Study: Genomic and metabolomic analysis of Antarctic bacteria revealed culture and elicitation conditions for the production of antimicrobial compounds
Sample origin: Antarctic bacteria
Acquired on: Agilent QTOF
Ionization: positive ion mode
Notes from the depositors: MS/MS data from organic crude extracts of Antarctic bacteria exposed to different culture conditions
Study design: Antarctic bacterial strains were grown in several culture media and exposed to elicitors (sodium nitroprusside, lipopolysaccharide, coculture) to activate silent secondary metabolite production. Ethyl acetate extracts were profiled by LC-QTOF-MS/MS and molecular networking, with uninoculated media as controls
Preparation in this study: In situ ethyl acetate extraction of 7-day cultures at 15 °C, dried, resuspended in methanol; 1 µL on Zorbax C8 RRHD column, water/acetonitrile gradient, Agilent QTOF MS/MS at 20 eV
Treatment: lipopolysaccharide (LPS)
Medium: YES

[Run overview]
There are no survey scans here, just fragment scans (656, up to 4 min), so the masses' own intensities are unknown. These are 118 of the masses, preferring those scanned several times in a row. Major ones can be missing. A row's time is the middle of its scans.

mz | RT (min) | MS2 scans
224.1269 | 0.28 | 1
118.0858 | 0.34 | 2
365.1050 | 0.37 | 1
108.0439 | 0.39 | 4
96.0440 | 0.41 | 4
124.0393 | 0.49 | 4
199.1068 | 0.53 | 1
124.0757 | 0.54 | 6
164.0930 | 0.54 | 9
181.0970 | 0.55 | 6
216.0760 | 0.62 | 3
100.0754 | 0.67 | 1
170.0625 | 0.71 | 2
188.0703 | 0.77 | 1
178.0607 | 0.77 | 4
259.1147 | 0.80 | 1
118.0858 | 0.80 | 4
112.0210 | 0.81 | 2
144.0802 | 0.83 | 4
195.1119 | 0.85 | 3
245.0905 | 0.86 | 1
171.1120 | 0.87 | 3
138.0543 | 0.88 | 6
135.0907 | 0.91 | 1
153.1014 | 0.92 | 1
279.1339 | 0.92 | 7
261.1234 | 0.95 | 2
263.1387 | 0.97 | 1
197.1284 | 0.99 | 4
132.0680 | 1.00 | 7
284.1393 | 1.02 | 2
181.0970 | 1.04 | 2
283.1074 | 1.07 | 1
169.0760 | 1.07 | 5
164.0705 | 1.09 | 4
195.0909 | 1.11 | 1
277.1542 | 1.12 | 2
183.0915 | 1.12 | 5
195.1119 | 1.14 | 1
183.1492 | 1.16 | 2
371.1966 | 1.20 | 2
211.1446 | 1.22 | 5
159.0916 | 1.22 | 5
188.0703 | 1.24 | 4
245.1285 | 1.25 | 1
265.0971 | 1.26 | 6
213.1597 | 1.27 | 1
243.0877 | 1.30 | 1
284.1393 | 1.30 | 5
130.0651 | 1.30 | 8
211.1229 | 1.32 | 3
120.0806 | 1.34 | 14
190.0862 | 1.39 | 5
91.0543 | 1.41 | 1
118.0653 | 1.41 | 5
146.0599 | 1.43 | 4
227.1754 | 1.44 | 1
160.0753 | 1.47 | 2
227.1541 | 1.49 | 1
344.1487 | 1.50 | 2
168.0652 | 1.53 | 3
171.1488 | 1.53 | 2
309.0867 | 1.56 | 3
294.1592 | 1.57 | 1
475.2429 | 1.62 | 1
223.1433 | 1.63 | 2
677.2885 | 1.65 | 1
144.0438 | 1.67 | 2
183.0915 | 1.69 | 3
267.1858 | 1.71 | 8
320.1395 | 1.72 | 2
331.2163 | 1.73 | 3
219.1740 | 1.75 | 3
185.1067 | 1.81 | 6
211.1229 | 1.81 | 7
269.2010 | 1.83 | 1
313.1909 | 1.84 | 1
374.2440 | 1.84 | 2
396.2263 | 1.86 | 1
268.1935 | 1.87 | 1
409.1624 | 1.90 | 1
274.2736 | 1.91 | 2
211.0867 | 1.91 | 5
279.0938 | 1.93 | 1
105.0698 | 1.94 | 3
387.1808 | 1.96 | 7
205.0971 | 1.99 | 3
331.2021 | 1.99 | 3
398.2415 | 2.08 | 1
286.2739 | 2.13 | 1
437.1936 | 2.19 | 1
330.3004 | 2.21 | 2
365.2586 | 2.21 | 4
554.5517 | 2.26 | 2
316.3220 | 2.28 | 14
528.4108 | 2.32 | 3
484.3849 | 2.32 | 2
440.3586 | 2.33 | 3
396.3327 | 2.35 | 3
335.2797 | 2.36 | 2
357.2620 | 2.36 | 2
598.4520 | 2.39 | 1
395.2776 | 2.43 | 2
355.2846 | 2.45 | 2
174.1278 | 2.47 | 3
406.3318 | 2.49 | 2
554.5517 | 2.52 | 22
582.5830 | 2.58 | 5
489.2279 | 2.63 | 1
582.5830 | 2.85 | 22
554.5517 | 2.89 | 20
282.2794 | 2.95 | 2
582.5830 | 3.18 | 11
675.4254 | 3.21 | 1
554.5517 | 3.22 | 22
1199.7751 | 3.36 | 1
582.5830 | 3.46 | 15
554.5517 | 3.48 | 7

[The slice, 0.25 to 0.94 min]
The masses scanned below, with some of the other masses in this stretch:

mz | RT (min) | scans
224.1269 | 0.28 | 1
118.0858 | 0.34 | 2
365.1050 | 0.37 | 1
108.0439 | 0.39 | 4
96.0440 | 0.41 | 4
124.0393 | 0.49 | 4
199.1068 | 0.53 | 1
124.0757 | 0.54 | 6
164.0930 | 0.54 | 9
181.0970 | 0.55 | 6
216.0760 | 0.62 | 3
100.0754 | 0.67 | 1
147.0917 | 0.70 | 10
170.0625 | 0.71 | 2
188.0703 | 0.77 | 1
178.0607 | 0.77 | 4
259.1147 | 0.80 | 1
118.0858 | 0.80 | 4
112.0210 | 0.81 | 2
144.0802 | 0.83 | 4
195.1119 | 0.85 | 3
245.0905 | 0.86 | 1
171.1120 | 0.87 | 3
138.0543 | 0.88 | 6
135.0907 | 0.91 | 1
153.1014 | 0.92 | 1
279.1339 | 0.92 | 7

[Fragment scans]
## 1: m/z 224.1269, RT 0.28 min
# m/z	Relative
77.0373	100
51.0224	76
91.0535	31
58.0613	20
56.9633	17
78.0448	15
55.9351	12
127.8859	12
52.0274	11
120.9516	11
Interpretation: Composition C12H18NO3+; not identified further. Estimated probability 1.00.
Assigned peaks: 91.0535 C7H7+; 77.0373 C6H5+; 51.0224 C4H3+

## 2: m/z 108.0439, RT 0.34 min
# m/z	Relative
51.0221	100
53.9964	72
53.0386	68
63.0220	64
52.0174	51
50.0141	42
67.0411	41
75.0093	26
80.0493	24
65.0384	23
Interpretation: Composition C6H6NO+; not identified further. Estimated probability 0.98.
Assigned peaks: 80.0493 C5H6N+ loss of CO; 65.0384 C5H5+ loss of HNCO; 63.0220 C5H3+ loss of CH3NO; 53.9964 C2NO+ loss of C4H6; 53.0386 C4H5+ loss of C2HNO; 52.0174 C3H2N+ loss of C3H4O; 51.0221 C4H3+ loss of C2H3NO

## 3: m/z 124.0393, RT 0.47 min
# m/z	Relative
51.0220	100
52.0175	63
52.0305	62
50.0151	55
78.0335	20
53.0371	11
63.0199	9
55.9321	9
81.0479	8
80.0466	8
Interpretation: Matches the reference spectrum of nicotinic acid. Formula C6H5NO2, ion [M+H]+, structure O=C(O)c1cccnc1. (Pyridines and derivatives).
Assigned peaks: 53.0371 C4H5+ loss of C2HNO2; 52.0175 C3H2N+ loss of C3H4O2; 51.0220 C4H3+ loss of C2H3NO2

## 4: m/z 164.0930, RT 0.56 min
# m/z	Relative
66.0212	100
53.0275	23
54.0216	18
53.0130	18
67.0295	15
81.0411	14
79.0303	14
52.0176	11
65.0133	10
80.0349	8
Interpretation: [M+H]+ of C7H9N5, probably 6-dimethylaminopurine, CN(C)c1ncnc2nc[nH]c12. Estimated probability 0.86.
Assigned peaks: 79.0303 C4H3N2+ loss of C3H7N3; 67.0295 C3H3N2+ loss of C4H7N3; 65.0133 C3HN2+ loss of C4H9N3; 53.0130 C2HN2+; 52.0176 C3H2N+
Structure candidates for C7H9N5 [M+H]+, most likely first: 0.86 6-dimethylaminopurine, CN(C)c1ncnc2nc[nH]c12; 0.14 not listed

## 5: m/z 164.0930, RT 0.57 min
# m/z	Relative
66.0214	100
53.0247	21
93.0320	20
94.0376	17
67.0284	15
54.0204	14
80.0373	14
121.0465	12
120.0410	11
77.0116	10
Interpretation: [M+H]+ of C7H9N5, probably 6-dimethylaminopurine, CN(C)c1ncnc2nc[nH]c12. Estimated probability 0.84.
Assigned peaks: 77.0116 C4HN2+ loss of C3H9N3; 67.0284 C3H3N2+ loss of C4H7N3
Structure candidates for C7H9N5 [M+H]+, most likely first: 0.84 6-dimethylaminopurine, CN(C)c1ncnc2nc[nH]c12; 0.16 not listed

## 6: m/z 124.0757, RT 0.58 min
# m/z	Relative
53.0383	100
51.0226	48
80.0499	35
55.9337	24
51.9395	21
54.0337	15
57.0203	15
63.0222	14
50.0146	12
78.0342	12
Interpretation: Ion C7H10NO+, likely [M+H]+ of C7H9NO; structure open. Estimated probability 0.94. Class: Pyridines and derivatives.
Assigned peaks: 80.0499 C5H6N+ loss of C2H4O; 78.0342 C5H4N+ loss of C2H6O; 63.0222 C5H3+ loss of C2H7NO; 54.0337 C3H4N+ loss of C4H6O; 53.0383 C4H5+ loss of C3H5NO; 51.0226 C4H3+ loss of C3H7NO

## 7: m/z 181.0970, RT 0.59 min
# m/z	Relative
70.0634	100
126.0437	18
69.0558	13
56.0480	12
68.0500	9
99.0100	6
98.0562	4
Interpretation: Best ion formula, uncertain: C9H13N2O2+. Estimated probability 0.68.
Assigned peaks: 70.0634 C4H8N+; 68.0500 C4H6N+; 56.0480 C3H6N+

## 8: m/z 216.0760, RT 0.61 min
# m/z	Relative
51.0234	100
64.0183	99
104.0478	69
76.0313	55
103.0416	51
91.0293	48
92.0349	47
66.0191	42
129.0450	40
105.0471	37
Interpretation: Best ion formula, uncertain: C11H10N3O2+. Estimated probability 0.59.
Assigned peaks: 129.0450 C8H5N2+ loss of C3H5NO2; 104.0478 C7H6N+; 91.0293 C5H3N2+; 64.0183 C4H2N+; 51.0234 C4H3+

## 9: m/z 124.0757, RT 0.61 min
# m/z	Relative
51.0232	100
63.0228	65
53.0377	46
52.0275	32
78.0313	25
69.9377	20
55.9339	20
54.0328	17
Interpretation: Tentatively 2-(Pyridin-2-yl)ethanol, OCCc1ccccn1 (C7H9NO, [M+H]+). Estimated probability 0.53.
Assigned peaks: 63.0228 C5H3+ loss of C2H7NO; 54.0328 C3H4N+ loss of C4H6O; 53.0377 C4H5+ loss of C3H5NO; 51.0232 C4H3+ loss of C3H7NO
Structure candidates for C7H9NO [M+H]+, most likely first: 0.53 2-(Pyridin-2-yl)ethanol, OCCc1ccccn1; 0.13 O-benzylhydroxylamine, NOCc1ccccc1; 0.34 not listed

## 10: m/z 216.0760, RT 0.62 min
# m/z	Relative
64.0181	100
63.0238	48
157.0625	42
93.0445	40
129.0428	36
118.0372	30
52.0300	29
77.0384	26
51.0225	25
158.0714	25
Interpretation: Best ion formula, uncertain: C11H10N3O2+. Estimated probability 0.68.
Assigned peaks: 158.0714 C9H8N3+ loss of C2H2O2; 129.0428 C8H5N2+ loss of C3H5NO2; 93.0445 C5H5N2+; 77.0384 C6H5+; 64.0181 C4H2N+; 63.0238 C5H3+; 51.0225 C4H3+
Structure candidates for C11H9N3O2 [M+H]+, most likely first: 0.26 Pirquinozol, O=c1[nH]c2ccccc2c2cc(CO)nn12; 0.04 N-[(E)-furan-2-ylmethylideneamino]pyridine-4-carboxamide, O=C(NN=Cc1ccco1)c1ccncc1; 0.70 not listed

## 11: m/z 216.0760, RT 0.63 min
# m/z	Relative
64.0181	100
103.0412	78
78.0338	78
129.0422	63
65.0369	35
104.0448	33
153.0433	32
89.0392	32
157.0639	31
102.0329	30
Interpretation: Ion C11H10N3O2+, likely [M+H]+ of C11H9N3O2; structure open. Estimated probability 0.73.
Assigned peaks: 102.0329 C7H4N+; 89.0392 C7H5+; 78.0338 C5H4N+; 65.0369 C5H5+; 64.0181 C4H2N+
Structure candidates for C11H9N3O2 [M+H]+, most likely first: 0.26 Pirquinozol, O=c1[nH]c2ccccc2c2cc(CO)nn12; 0.04 ethyl 3-diazoindole-2-carboxylate, CCOC(=O)C1=Nc2ccccc2C1=[N+]=[N-]; 0.70 not listed

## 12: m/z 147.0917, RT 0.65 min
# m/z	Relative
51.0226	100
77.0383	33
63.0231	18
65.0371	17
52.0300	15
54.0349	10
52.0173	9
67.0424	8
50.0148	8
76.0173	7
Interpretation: Tentatively Dimethylbenzimidazole, Cc1cc2nc[nH]c2cc1C (C9H10N2, [M+H]+). Estimated probability 0.51.
Assigned peaks: 77.0383 C6H5+ loss of C3H6N2; 65.0371 C5H5+ loss of C4H6N2; 63.0231 C5H3+ loss of C4H8N2; 54.0349 C3H4N+ loss of C6H7N; 52.0173 C3H2N+ loss of C6H9N; 51.0226 C4H3+ loss of C5H8N2
Structure candidates for C9H10N2 [M+H]+, most likely first: 0.51 Dimethylbenzimidazole, Cc1cc2nc[nH]c2cc1C; 0.06 1,3-Dimethylpyrrolo[1,2-a]pyrazine, Cc1cn2cccc2c(C)n1; 0.05 3,4-Dimethylpyrrolo[1,2-a]pyrazine, Cc1ncc2cccn2c1C; 0.38 not listed

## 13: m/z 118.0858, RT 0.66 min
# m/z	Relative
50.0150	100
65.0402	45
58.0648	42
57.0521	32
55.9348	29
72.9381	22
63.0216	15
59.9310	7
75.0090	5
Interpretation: Composition C5H12NO2+; not identified further. This scan alone may not settle the call.

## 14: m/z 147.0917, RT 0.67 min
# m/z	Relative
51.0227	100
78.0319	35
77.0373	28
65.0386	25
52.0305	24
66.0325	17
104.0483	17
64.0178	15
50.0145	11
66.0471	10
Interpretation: Tentatively Dimethylbenzimidazole, Cc1cc2nc[nH]c2cc1C (C9H10N2, [M+H]+). Estimated probability 0.51.
Assigned peaks: 104.0483 C7H6N+ loss of C2H5N; 78.0319 C5H4N+ loss of C4H7N; 77.0373 C6H5+ loss of C3H6N2; 66.0325 C4H4N+ loss of C5H7N; 65.0386 C5H5+ loss of C4H6N2; 64.0178 C4H2N+ loss of C5H9N; 51.0227 C4H3+ loss of C5H8N2
Structure candidates for C9H10N2 [M+H]+, most likely first: 0.51 Dimethylbenzimidazole, Cc1cc2nc[nH]c2cc1C; 0.06 1,3-Dimethylpyrrolo[1,2-a]pyrazine, Cc1cn2cccc2c(C)n1; 0.05 3,4-Dimethylpyrrolo[1,2-a]pyrazine, Cc1ncc2cccn2c1C; 0.38 not listed

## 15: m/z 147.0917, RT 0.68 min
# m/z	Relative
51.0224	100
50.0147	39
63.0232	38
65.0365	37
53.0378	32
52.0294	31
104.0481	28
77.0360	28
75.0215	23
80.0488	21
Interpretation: Tentatively Dimethylbenzimidazole, Cc1cc2nc[nH]c2cc1C (C9H10N2, [M+H]+). Estimated probability 0.51.
Assigned peaks: 104.0481 C7H6N+ loss of C2H5N; 80.0488 C5H6N+ loss of C4H5N; 63.0232 C5H3+ loss of C4H8N2; 53.0378 C4H5+ loss of C5H6N2; 51.0224 C4H3+ loss of C5H8N2
Structure candidates for C9H10N2 [M+H]+, most likely first: 0.51 Dimethylbenzimidazole, Cc1cc2nc[nH]c2cc1C; 0.06 1,3-Dimethylpyrrolo[1,2-a]pyrazine, Cc1cn2cccc2c(C)n1; 0.05 3,4-Dimethylpyrrolo[1,2-a]pyrazine, Cc1ncc2cccn2c1C; 0.38 not listed

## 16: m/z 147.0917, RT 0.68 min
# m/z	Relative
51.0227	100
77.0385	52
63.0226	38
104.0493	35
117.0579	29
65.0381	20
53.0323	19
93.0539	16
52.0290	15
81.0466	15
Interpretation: Ion C9H11N2+, likely [M+H]+ of C9H10N2; structure open. Estimated probability 0.78.
Assigned peaks: 104.0493 C7H6N+ loss of C2H5N; 77.0385 C6H5+ loss of C3H6N2; 65.0381 C5H5+ loss of C4H6N2; 63.0226 C5H3+ loss of C4H8N2; 51.0227 C4H3+ loss of C5H8N2
Structure candidates for C9H10N2 [M+H]+, most likely first: 0.49 Dimethylbenzimidazole, Cc1cc2nc[nH]c2cc1C; 0.06 1,3-Dimethylpyrrolo[1,2-a]pyrazine, Cc1cn2cccc2c(C)n1; 0.05 3,4-Dimethylpyrrolo[1,2-a]pyrazine, Cc1ncc2cccn2c1C; 0.40 not listed

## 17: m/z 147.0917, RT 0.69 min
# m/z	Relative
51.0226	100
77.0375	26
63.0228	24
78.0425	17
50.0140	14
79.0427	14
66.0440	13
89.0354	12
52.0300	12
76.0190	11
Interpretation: [M+H]+ of C9H10N2, probably Dimethylbenzimidazole, Cc1cc2nc[nH]c2cc1C. Estimated probability 0.71.
Assigned peaks: 77.0375 C6H5+ phenyl; 63.0228 C5H3+ loss of C4H8N2; 51.0226 C4H3+ loss of C5H8N2
Structure candidates for C9H10N2 [M+H]+, most likely first: 0.71 Dimethylbenzimidazole, Cc1cc2nc[nH]c2cc1C; 0.29 not listed

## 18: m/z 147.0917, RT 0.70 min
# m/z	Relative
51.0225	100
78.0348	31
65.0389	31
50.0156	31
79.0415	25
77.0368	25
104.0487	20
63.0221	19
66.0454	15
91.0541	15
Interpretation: Tentatively Dimethylbenzimidazole, Cc1cc2nc[nH]c2cc1C (C9H10N2, [M+H]+). Estimated probability 0.51.
Assigned peaks: 104.0487 C7H6N+ loss of C2H5N; 91.0541 C7H7+ loss of C2H4N2; 78.0348 C5H4N+ loss of C4H7N; 77.0368 C6H5+ loss of C3H6N2; 65.0389 C5H5+ loss of C4H6N2; 63.0221 C5H3+ loss of C4H8N2; 51.0225 C4H3+ loss of C5H8N2
Structure candidates for C9H10N2 [M+H]+, most likely first: 0.51 Dimethylbenzimidazole, Cc1cc2nc[nH]c2cc1C; 0.06 1,3-Dimethylpyrrolo[1,2-a]pyrazine, Cc1cn2cccc2c(C)n1; 0.05 3,4-Dimethylpyrrolo[1,2-a]pyrazine, Cc1ncc2cccn2c1C; 0.38 not listed

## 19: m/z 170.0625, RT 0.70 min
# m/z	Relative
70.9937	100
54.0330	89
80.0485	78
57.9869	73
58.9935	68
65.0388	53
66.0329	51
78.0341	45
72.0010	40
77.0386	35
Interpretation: Ion C8H12NOS+, likely [M+H]+ of C8H11NOS; structure open. Estimated probability 0.70.
Assigned peaks: 80.0485 C5H6N+ loss of C3H6OS; 78.0341 C5H4N+ loss of C3H8OS; 77.0386 C6H5+ loss of C2H7NOS; 70.9937 C3H3S+ loss of C5H9NO; 66.0329 C4H4N+; 65.0388 C5H5+; 58.9935 C2H3S+; 54.0330 C3H4N+
Structure candidates for C8H11NOS [M+H]+, most likely first: 0.13 2,2-dimethyl-3,4-dihydrothieno[3,4-b][1,4]oxazine, CC1(C)CNc2cscc2O1; 0.09 1-amino-1-phenoxyethanethiol, CC(N)(S)Oc1ccccc1; 0.05 3-methyl-1-(1,3-thiazol-2-yl)but-2-en-1-ol, CC(C)=CC(O)c1nccs1; 0.73 not listed

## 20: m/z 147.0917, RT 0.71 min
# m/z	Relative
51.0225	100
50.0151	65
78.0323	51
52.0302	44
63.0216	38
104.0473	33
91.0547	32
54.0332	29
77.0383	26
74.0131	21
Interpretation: Tentatively Dimethylbenzimidazole, Cc1cc2nc[nH]c2cc1C (C9H10N2, [M+H]+). Estimated probability 0.50.
Assigned peaks: 91.0547 C7H7+ loss of C2H4N2; 78.0323 C5H4N+ loss of C4H7N; 77.0383 C6H5+ loss of C3H6N2; 63.0216 C5H3+ loss of C4H8N2; 54.0332 C3H4N+ loss of C6H7N; 51.0225 C4H3+ loss of C5H8N2
Structure candidates for C9H10N2 [M+H]+, most likely first: 0.50 Dimethylbenzimidazole, Cc1cc2nc[nH]c2cc1C; 0.06 1,3-Dimethylpyrrolo[1,2-a]pyrazine, Cc1cn2cccc2c(C)n1; 0.05 3,4-Dimethylpyrrolo[1,2-a]pyrazine, Cc1ncc2cccn2c1C; 0.39 not listed

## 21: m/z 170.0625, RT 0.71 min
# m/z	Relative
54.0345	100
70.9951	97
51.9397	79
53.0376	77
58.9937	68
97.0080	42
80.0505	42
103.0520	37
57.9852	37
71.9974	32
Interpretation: Best ion formula, uncertain: C8H12NOS+. Estimated probability 0.61.
Assigned peaks: 80.0505 C5H6N+ loss of C3H6OS; 70.9951 C3H3S+ loss of C5H9NO; 58.9937 C2H3S+; 54.0345 C3H4N+; 53.0376 C4H5+

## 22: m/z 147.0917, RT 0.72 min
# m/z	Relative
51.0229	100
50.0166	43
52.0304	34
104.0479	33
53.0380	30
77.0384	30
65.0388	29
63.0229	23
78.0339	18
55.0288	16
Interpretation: Tentatively Dimethylbenzimidazole, Cc1cc2nc[nH]c2cc1C (C9H10N2, [M+H]+). Estimated probability 0.51.
Assigned peaks: 104.0479 C7H6N+ loss of C2H5N; 78.0339 C5H4N+ loss of C4H7N; 77.0384 C6H5+ loss of C3H6N2; 65.0388 C5H5+ loss of C4H6N2; 63.0229 C5H3+ loss of C4H8N2; 55.0288 C2H3N2+ loss of C7H8; 53.0380 C4H5+ loss of C5H6N2; 51.0229 C4H3+ loss of C5H8N2
Structure candidates for C9H10N2 [M+H]+, most likely first: 0.51 Dimethylbenzimidazole, Cc1cc2nc[nH]c2cc1C; 0.06 1,3-Dimethylpyrrolo[1,2-a]pyrazine, Cc1cn2cccc2c(C)n1; 0.05 3,4-Dimethylpyrrolo[1,2-a]pyrazine, Cc1ncc2cccn2c1C; 0.38 not listed

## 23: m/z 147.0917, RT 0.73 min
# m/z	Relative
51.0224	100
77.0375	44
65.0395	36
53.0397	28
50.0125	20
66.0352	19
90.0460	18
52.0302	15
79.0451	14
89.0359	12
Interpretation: Tentatively Dimethylbenzimidazole, Cc1cc2nc[nH]c2cc1C (C9H10N2, [M+H]+). Estimated probability 0.67.
Assigned peaks: 77.0375 C6H5+ loss of C3H6N2; 66.0352 C4H4N+ loss of C5H7N; 65.0395 C5H5+ loss of C4H6N2; 53.0397 C4H5+ loss of C5H6N2; 51.0224 C4H3+ loss of C5H8N2
Structure candidates for C9H10N2 [M+H]+, most likely first: 0.67 Dimethylbenzimidazole, Cc1cc2nc[nH]c2cc1C; 0.33 not listed

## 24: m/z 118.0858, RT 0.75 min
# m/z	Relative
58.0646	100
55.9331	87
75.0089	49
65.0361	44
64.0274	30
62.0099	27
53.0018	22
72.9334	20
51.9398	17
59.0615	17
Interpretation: Composition C5H12NO2+; not identified further. Much of the strong signal is not assigned to this ion.

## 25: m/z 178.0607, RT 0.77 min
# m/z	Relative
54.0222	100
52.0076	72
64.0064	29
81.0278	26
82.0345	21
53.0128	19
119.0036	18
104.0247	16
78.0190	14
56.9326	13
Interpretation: Best ion formula, uncertain: C8H8N3O2+. This scan alone may not settle the call. Much of the strong signal is not assigned to this ion.

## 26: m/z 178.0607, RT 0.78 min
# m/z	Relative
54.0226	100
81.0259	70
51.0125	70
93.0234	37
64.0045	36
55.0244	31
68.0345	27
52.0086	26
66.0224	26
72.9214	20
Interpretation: Best ion formula, uncertain: C8H8N3O2+. This scan alone may not settle the call. Much of the strong signal is not assigned to this ion.

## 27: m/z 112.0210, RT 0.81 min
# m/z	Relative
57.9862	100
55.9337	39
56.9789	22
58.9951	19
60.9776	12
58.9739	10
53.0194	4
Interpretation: Reads as inorganic or metal-containing ion. Estimated probability 0.80.

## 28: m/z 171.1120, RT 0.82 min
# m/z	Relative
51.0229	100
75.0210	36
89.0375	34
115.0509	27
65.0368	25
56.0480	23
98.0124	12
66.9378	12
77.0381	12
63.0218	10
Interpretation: Best ion formula, uncertain: C8H15N2O2+. Estimated probability 0.72.
Assigned peaks: 115.0509 C4H7N2O2+ loss of C4H8; 89.0375 C7H5+; 77.0381 C6H5+; 65.0368 C5H5+; 63.0218 C5H3+; 56.0480 C3H6N+; 51.0229 C4H3+

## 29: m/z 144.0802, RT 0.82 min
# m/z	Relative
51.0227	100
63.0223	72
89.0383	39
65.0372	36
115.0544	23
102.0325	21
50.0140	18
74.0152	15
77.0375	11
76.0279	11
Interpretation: Composition C10H10N+; not identified further. Estimated probability 1.00. Class: Quinolines and derivatives.
Assigned peaks: 115.0544 C9H7+ loss of CH3N; 102.0325 C7H4N+ loss of C3H6; 89.0383 C7H5+ loss of C3H5N; 77.0375 C6H5+ loss of C4H5N; 65.0372 C5H5+ loss of C5H5N; 63.0223 C5H3+ loss of C5H7N; 51.0227 C4H3+ loss of C6H7N

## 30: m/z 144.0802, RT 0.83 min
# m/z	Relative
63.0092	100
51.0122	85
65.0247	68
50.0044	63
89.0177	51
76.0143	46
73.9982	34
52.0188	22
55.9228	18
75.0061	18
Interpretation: Composition C10H10N+; not identified further. This scan alone may not settle the call. Much of the strong signal is not assigned to this ion.

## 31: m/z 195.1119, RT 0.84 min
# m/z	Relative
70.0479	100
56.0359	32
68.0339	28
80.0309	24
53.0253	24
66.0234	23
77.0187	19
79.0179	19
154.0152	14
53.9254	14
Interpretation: Best ion formula, uncertain: C10H15N2O2+. This scan alone may not settle the call. Much of the strong signal is not assigned to this ion.

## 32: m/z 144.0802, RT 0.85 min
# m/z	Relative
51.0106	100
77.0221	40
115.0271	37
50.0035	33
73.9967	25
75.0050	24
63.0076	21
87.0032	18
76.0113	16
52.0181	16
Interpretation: Composition C10H10N+; not identified further. This scan alone may not settle the call. Much of the strong signal is not assigned to this ion.

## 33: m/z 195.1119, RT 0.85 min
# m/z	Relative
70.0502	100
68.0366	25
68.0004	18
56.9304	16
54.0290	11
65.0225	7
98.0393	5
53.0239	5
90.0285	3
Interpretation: Best ion formula, uncertain: C10H15N2O2+. This scan alone may not settle the call. Much of the strong signal is not assigned to this ion.

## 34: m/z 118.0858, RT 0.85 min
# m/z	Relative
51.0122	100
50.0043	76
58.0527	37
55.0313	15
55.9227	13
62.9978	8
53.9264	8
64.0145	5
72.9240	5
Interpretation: Composition C5H12NO2+; not identified further. This scan alone may not settle the call. Much of the strong signal is not assigned to this ion.

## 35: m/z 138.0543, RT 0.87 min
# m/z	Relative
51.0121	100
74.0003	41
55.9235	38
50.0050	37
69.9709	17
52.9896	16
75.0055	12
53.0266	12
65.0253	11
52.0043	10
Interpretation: Best ion formula, uncertain: C7H8NO2+. This scan alone may not settle the call. Much of the strong signal is not assigned to this ion.

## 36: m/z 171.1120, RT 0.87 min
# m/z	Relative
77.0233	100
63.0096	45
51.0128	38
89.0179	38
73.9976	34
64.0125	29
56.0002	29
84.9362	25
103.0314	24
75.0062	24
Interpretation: Best ion formula, uncertain: C8H15N2O2+. This scan alone may not settle the call. Much of the strong signal is not assigned to this ion.

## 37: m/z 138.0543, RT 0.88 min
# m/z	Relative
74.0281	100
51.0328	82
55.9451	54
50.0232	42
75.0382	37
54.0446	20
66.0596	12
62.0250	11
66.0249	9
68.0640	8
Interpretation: Composition C7H8NO2+; not identified further. Much of the strong signal is not assigned to this ion.

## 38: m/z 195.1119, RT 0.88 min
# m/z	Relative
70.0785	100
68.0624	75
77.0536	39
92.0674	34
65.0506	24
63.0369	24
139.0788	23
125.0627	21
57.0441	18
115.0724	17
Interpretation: Best ion formula, uncertain: C10H15N2O2+. This scan alone may not settle the call. Much of the strong signal is not assigned to this ion.

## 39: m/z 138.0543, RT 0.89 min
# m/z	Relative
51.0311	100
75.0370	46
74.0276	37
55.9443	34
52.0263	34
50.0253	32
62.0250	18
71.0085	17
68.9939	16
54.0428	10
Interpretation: Composition C7H8NO2+; not identified further. Much of the strong signal is not assigned to this ion.

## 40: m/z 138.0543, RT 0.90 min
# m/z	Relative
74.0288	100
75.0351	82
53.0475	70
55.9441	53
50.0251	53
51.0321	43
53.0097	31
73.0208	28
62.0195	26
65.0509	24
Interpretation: Composition C7H8NO2+; not identified further. Much of the strong signal is not assigned to this ion.

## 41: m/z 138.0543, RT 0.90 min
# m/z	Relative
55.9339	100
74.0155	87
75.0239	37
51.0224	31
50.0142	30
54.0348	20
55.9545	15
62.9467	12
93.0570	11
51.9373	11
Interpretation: Best ion formula, uncertain: C7H8NO2+. Estimated probability 0.53.
Assigned peaks: 54.0348 C3H4N+ loss of C4H4O2; 51.0224 C4H3+ loss of C3H5NO2

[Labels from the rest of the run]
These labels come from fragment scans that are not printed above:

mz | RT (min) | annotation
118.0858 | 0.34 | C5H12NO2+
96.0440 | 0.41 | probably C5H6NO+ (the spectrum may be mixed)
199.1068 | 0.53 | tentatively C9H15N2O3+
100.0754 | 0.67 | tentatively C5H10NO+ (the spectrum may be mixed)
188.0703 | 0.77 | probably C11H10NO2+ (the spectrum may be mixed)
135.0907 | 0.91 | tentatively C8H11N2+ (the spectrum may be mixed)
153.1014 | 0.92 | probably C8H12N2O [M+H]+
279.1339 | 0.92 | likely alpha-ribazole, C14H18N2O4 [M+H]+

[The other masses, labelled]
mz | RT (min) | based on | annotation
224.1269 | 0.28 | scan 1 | C12H18NO3+
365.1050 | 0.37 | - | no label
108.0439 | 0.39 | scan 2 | C6H6NO+
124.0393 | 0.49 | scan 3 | putatively nicotinic acid, C6H5NO2 [M+H]+
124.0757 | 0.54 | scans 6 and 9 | tentatively 2-(Pyridin-2-yl)ethanol, C7H9NO [M+H]+
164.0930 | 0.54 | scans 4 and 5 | likely 6-dimethylaminopurine, C7H9N5 [M+H]+
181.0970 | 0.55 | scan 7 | tentatively C9H13N2O2+
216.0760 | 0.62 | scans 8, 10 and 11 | probably C11H9N3O2 [M+H]+
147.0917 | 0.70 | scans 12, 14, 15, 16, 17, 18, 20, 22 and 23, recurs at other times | likely Dimethylbenzimidazole, C9H10N2 [M+H]+ (perhaps background, or a peak's tail)
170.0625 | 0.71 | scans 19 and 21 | probably C8H11NOS [M+H]+
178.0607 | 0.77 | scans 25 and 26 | tentatively C8H8N3O2+ (the spectrum may be mixed)
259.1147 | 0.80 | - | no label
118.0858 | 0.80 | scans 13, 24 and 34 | probably C5H12NO2+
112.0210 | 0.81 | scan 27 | probably an inorganic or metal-containing ion
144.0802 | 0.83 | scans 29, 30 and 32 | C10H10N+
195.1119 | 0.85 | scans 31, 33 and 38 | tentatively C10H15N2O2+ (the spectrum may be mixed)
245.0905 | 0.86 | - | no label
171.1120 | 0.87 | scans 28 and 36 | tentatively C8H15N2O2+
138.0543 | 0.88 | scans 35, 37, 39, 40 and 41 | tentatively C7H8NO2+ (the spectrum may be mixed)